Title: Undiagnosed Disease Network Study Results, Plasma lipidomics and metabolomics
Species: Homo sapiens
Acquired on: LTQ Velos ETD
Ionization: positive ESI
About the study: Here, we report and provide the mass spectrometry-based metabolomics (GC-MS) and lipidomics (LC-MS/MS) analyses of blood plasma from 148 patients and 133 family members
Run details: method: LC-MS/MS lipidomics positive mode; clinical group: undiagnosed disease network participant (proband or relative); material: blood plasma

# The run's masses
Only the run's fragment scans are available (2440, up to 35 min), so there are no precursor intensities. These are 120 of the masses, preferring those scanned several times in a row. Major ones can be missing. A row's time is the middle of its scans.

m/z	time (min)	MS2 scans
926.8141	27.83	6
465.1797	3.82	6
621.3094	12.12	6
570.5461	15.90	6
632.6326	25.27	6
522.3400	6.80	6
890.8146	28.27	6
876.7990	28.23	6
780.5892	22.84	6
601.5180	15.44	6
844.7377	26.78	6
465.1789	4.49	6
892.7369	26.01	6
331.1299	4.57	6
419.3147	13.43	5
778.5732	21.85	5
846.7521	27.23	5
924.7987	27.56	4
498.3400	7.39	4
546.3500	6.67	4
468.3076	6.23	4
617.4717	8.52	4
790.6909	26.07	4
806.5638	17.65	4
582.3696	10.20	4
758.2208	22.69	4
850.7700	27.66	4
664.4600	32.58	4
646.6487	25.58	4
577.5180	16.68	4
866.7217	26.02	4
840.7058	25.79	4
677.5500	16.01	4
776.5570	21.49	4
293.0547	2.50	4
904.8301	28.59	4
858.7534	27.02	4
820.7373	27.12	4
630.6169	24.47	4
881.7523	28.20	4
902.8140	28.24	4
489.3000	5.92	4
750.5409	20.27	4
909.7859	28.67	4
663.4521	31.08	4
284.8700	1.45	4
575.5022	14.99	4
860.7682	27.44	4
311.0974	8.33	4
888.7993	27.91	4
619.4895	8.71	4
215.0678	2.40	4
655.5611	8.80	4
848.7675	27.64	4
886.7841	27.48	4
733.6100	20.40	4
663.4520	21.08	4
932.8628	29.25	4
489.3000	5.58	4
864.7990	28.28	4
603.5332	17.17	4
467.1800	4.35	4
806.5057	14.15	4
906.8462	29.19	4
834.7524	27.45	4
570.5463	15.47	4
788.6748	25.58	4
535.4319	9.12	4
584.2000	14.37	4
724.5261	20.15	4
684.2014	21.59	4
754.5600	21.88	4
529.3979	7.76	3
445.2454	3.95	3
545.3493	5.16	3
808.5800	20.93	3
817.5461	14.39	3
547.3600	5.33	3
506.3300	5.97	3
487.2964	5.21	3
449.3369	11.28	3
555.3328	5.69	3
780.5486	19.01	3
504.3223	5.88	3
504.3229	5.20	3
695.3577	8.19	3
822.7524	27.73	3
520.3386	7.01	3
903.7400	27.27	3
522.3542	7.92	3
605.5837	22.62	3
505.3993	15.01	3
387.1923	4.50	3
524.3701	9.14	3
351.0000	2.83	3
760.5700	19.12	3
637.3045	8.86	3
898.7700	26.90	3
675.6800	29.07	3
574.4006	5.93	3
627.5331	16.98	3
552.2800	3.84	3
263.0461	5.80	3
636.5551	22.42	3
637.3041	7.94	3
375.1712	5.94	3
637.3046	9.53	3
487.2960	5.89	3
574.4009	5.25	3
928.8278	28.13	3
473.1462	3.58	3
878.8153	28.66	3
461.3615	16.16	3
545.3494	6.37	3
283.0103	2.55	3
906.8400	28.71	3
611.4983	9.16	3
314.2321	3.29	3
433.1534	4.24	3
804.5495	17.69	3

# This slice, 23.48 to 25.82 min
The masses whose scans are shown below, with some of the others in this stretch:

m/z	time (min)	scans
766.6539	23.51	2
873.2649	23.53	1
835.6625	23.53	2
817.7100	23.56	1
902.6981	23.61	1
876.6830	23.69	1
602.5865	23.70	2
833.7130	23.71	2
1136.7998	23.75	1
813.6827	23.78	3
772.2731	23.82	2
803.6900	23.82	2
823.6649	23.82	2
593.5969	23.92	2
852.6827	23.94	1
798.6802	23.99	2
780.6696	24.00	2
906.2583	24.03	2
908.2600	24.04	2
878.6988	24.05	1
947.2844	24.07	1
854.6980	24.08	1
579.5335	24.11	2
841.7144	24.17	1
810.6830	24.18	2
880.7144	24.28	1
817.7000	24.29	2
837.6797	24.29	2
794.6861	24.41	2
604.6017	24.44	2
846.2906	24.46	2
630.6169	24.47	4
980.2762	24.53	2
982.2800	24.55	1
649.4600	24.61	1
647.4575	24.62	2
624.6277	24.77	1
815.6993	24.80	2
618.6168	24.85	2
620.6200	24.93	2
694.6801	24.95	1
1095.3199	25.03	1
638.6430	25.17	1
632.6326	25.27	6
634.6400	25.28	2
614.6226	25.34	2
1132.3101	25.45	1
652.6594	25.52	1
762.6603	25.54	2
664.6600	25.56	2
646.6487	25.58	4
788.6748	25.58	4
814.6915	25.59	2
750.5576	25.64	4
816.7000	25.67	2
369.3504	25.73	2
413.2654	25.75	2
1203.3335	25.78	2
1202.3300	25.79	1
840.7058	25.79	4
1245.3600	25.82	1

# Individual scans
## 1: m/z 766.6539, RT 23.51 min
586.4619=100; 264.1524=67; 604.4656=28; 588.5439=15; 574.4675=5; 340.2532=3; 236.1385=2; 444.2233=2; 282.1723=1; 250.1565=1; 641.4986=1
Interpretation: Ion formula probably C46H88NO7+. A better scan would help confirm this.

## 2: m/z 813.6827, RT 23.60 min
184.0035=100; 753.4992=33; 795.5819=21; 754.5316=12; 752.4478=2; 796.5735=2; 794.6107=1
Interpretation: Ion formula probably C47H94N2O6P+.

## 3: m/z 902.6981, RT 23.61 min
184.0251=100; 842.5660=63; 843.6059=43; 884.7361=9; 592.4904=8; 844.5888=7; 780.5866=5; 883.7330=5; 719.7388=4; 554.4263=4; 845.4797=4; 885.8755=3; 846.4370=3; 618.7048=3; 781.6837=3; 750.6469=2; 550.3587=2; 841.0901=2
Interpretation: Ion formula probably C54H97NO7P+. A better scan would help confirm this.

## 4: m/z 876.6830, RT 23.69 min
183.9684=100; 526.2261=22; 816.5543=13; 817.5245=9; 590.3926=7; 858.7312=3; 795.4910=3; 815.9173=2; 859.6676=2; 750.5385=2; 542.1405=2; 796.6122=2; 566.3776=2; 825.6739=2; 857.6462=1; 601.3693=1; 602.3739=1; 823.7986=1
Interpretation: Ion formula probably C52H95NO7P+. A better scan would help confirm this. Some main peaks are unassigned, so the spectrum may be mixed.

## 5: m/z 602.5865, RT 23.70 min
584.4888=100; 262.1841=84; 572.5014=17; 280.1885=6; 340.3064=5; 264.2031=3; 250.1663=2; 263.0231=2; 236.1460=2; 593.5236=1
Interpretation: Ion formula C40H76NO2+; adduct and structure open. A better scan would help confirm this. Some main peaks are unassigned, so the spectrum may be mixed.

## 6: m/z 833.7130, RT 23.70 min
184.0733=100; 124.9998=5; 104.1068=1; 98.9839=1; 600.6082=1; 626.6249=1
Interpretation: A weak lead: SM 42:0;O3, C47H97N2O7P, [M+H]+. A better scan would help confirm this.
Annotated peaks:
  m/z 184.0733 C5H15NO4P+
  m/z 124.9998 C2H6O4P+

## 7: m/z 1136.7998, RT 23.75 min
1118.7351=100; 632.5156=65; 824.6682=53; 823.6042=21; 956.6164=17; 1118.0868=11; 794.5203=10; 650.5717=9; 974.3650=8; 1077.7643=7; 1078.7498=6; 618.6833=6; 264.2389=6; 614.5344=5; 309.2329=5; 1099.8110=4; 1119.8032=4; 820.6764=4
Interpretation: Ion formula probably C60H114NO18+. A better scan would help confirm this.

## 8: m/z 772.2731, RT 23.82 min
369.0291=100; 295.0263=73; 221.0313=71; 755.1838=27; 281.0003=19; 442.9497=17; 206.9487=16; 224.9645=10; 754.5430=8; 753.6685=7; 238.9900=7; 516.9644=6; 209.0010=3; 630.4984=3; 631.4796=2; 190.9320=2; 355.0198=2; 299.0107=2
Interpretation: Likely siloxane background ion. A better scan would help confirm this.

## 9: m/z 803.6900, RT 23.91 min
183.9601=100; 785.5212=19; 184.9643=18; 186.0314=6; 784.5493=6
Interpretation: Ion formula probably C46H94N2O6P+. The selected precursor is its M+2 isotope peak.

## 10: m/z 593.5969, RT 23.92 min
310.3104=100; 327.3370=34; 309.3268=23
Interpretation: Likely CCCCCCCCCCCCCCCCCC(=O)NCCNC(=O)CCCCCCCCCCCCCCCCC or a close isomer (C38H76N2O2, [M+H]+).
Annotated peaks:
  m/z 327.3370 C20H43N2O+
  m/z 310.3104 C20H40NO+
  m/z 309.3268 C20H41N2+

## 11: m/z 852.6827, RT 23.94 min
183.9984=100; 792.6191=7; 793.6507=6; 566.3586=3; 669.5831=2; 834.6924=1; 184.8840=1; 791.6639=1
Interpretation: Ion formula probably C50H95NO7P+. A better scan would help confirm this.

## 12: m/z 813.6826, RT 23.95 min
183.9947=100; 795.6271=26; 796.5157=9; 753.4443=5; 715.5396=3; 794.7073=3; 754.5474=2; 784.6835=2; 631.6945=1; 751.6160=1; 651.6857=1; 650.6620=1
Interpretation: Ion formula probably C47H94N2O6P+. A better scan would help confirm this.

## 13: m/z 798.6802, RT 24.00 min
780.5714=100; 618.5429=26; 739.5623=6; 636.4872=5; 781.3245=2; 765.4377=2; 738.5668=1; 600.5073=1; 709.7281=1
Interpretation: Ion formula C47H92NO8+; adduct and structure open. A better scan would help confirm this.

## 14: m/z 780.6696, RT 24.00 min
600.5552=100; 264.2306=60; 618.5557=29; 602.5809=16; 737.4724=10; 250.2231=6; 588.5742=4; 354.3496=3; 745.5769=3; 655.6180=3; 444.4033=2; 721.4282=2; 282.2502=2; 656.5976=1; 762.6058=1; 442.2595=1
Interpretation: Likely formula C47H91NO8 ([M+H-H2O]+, ion C47H90NO7+). Class: Sphingolipids. A better scan would help confirm this.
Annotated peaks:
  m/z 618.5557 C40H74O4+•
  m/z 600.5552 C36H74NO5+

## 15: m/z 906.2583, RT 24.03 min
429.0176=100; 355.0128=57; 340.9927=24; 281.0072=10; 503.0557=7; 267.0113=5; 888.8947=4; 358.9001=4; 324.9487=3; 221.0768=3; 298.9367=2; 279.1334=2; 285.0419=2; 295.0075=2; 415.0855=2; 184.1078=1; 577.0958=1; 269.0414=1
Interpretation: Likely siloxane background ion. A better scan would help confirm this.

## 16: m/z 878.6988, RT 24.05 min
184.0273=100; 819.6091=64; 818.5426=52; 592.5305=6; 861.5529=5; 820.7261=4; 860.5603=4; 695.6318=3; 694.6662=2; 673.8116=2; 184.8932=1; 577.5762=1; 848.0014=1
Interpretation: Ion formula probably C52H97NO7P+. A better scan would help confirm this.

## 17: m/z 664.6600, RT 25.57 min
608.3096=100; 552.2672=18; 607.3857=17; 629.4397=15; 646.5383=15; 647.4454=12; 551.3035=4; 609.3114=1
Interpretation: Ion formula probably C43H86NO3+. A better scan would help confirm this. Some main peaks are unassigned, so the spectrum may be mixed.

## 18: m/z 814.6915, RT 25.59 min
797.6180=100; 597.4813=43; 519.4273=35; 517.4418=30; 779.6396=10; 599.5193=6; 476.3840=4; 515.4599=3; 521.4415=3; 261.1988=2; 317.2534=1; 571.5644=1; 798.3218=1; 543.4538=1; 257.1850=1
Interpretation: Ion formula C51H92NO6+; adduct and structure open. A better scan would help confirm this. Some main peaks are unassigned, so the spectrum may be mixed.

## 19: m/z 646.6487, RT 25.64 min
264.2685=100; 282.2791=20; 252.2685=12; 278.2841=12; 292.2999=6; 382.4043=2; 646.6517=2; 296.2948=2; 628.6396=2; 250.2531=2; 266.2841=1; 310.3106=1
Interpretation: Level 3: Cer 18:1;O2/25:0 | C43H85NO3 | [M+H-H2O]+.
Annotated peaks:
  m/z 646.6517 C43H84NO2+ (precursor)
  m/z 292.2999 C20H38N+
  m/z 282.2791 C18H36NO+
  m/z 278.2841 C19H36N+
  m/z 264.2685 C18H34N+
  m/z 252.2685 C17H34N+

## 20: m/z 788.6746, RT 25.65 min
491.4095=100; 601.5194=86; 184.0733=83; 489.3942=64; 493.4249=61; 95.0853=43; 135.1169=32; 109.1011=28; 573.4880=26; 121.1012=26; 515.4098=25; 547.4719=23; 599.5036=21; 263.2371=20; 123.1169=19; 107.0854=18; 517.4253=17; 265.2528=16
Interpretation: triacylglycerol; TG 46:4; C49H86O6; [M+NH4]+.
Annotated peaks:
  m/z 601.5194 C39H69O4+
  m/z 599.5036 C39H67O4+
  m/z 573.4880 C37H65O4+
  m/z 547.4719 C35H63O4+
  m/z 517.4253 C33H57O4+
  m/z 515.4098 C33H55O4+
  m/z 493.4249 C31H57O4+
  m/z 491.4095 C31H55O4+
  m/z 489.3942 C31H53O4+
  m/z 265.2528 C18H33O+
  m/z 263.2371 C18H31O+
  m/z 135.1169 C10H15+
  m/z 123.1169 C9H15+
  m/z 121.1012 C9H13+
  m/z 109.1011 C8H13+
  m/z 107.0854 C8H11+
  m/z 95.0853 C7H11+

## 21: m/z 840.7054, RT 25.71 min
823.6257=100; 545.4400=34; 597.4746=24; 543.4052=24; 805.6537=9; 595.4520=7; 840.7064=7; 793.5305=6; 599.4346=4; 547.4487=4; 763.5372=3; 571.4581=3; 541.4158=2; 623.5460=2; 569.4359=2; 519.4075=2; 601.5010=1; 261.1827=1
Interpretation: Ion formula probably C53H94NO6+. Some main peaks are unassigned, so the spectrum may be mixed.

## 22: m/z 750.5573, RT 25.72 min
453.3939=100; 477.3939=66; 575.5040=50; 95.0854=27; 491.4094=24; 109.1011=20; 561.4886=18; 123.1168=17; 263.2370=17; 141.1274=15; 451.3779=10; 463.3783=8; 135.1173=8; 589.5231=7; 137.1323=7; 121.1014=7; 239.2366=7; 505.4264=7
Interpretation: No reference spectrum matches. Formula: undetermined. Low-mass fragments fit 141.1274 C9H17O+, 137.1323 C10H17+, 135.1173 C10H15+, 123.1168 C9H15+, 121.1014 C9H13+, 109.1011 C8H13+, 95.0854 C7H11+.

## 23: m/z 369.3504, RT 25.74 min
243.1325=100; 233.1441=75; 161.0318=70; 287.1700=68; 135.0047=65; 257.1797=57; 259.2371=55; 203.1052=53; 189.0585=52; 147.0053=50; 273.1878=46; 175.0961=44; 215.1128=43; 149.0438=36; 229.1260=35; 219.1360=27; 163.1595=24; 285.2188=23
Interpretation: Ion formula C27H45+; adduct and structure open. A better scan would help confirm this. Some main peaks are unassigned, so the spectrum may be mixed.

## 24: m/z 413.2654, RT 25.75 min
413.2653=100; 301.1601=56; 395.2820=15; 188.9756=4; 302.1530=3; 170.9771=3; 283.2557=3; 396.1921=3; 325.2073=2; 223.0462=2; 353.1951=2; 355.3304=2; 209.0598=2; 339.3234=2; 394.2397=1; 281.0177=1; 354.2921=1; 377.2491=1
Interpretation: Ion formula C24H38NaO4+; adduct and structure open. This ion alone may not settle the call.

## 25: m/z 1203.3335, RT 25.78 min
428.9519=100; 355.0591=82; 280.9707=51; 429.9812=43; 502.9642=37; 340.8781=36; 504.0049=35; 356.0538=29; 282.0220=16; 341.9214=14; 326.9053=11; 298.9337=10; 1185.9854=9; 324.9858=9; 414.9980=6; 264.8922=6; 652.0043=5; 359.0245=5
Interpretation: Likely siloxane background ion. A better scan would help confirm this.

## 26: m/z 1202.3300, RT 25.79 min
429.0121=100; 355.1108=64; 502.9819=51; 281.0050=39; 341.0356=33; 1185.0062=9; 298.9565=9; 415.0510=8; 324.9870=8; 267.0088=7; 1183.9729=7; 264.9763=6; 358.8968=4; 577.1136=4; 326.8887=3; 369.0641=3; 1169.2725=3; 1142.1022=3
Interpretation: Likely siloxane background ion. A better scan would help confirm this.

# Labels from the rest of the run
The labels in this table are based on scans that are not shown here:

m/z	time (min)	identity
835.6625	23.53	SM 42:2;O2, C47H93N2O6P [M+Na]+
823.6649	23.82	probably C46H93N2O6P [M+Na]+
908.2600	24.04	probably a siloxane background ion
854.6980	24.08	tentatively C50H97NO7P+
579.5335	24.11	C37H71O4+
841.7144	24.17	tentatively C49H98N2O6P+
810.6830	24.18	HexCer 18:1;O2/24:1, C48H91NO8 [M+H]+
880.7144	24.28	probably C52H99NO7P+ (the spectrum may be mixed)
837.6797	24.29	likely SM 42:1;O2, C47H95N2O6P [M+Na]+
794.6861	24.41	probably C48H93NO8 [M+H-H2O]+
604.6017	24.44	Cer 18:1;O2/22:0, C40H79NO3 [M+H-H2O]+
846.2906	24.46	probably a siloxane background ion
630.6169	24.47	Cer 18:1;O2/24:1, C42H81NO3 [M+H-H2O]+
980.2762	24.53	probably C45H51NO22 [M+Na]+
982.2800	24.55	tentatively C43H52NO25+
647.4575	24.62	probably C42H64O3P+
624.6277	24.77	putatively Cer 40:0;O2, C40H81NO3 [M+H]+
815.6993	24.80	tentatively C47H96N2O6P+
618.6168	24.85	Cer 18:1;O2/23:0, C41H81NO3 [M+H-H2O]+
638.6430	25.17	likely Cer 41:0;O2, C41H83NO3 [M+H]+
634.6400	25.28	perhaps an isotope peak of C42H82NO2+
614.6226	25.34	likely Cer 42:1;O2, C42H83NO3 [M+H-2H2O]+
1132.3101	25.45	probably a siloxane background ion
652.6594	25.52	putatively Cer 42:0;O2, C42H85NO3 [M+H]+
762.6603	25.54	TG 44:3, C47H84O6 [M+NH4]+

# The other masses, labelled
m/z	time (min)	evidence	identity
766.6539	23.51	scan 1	tentatively C46H88NO7+
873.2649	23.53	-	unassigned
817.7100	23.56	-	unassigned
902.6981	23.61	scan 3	tentatively C54H97NO7P+
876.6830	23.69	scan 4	tentatively C52H95NO7P+ (the spectrum may be mixed)
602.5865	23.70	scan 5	probably C40H76NO2+ (the spectrum may be mixed)
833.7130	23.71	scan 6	tentatively SM 42:0;O3, C47H97N2O7P [M+H]+
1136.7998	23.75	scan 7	tentatively C60H114NO18+
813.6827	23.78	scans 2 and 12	tentatively C47H94N2O6P+
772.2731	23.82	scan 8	probably a siloxane background ion
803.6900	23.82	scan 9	perhaps an isotope peak of C46H94N2O6P+
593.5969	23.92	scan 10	likely CCCCCCCCCCCCCCCCCC(=O)NCCNC(=O)CCCCCCCCCCCCCCCCC or an isomer, C38H76N2O2 [M+H]+, usually a lab contaminant
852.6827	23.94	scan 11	tentatively C50H95NO7P+
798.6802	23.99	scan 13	probably C47H92NO8+
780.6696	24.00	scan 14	probably C47H91NO8 [M+H-H2O]+
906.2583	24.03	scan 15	probably a siloxane background ion
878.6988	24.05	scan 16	tentatively C52H97NO7P+
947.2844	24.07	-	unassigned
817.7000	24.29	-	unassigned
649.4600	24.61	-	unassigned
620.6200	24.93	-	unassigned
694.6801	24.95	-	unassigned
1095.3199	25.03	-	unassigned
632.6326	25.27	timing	probably [M+H-H2O]+ of the molecule that gives 614.6226 (likely Cer 42:1;O2)
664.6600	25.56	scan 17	tentatively C43H86NO3+ (the spectrum may be mixed)
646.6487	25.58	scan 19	Cer 18:1;O2/25:0, C43H85NO3 [M+H-H2O]+
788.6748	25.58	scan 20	TG 46:4, C49H86O6 [M+NH4]+
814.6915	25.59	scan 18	probably C51H92NO6+ (the spectrum may be mixed)
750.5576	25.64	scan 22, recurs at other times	unassigned (perhaps background, or a peak's tail)
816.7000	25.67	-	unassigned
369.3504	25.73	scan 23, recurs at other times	probably C27H45+ (the spectrum may be mixed) (perhaps background, or a peak's tail)
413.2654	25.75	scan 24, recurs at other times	probably C24H38NaO4+ (perhaps background, or a peak's tail)
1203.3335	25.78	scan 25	probably a siloxane background ion
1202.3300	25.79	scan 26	probably a siloxane background ion
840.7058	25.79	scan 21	tentatively C53H94NO6+ (the spectrum may be mixed)
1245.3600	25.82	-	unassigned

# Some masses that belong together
- At 25.34 min, 2 masses probably come from one molecule, likely Cer 42:1;O2 (C42H83NO3): 614.6226 [M+H-2H2O]+ and 632.6326 [M+H-H2O]+.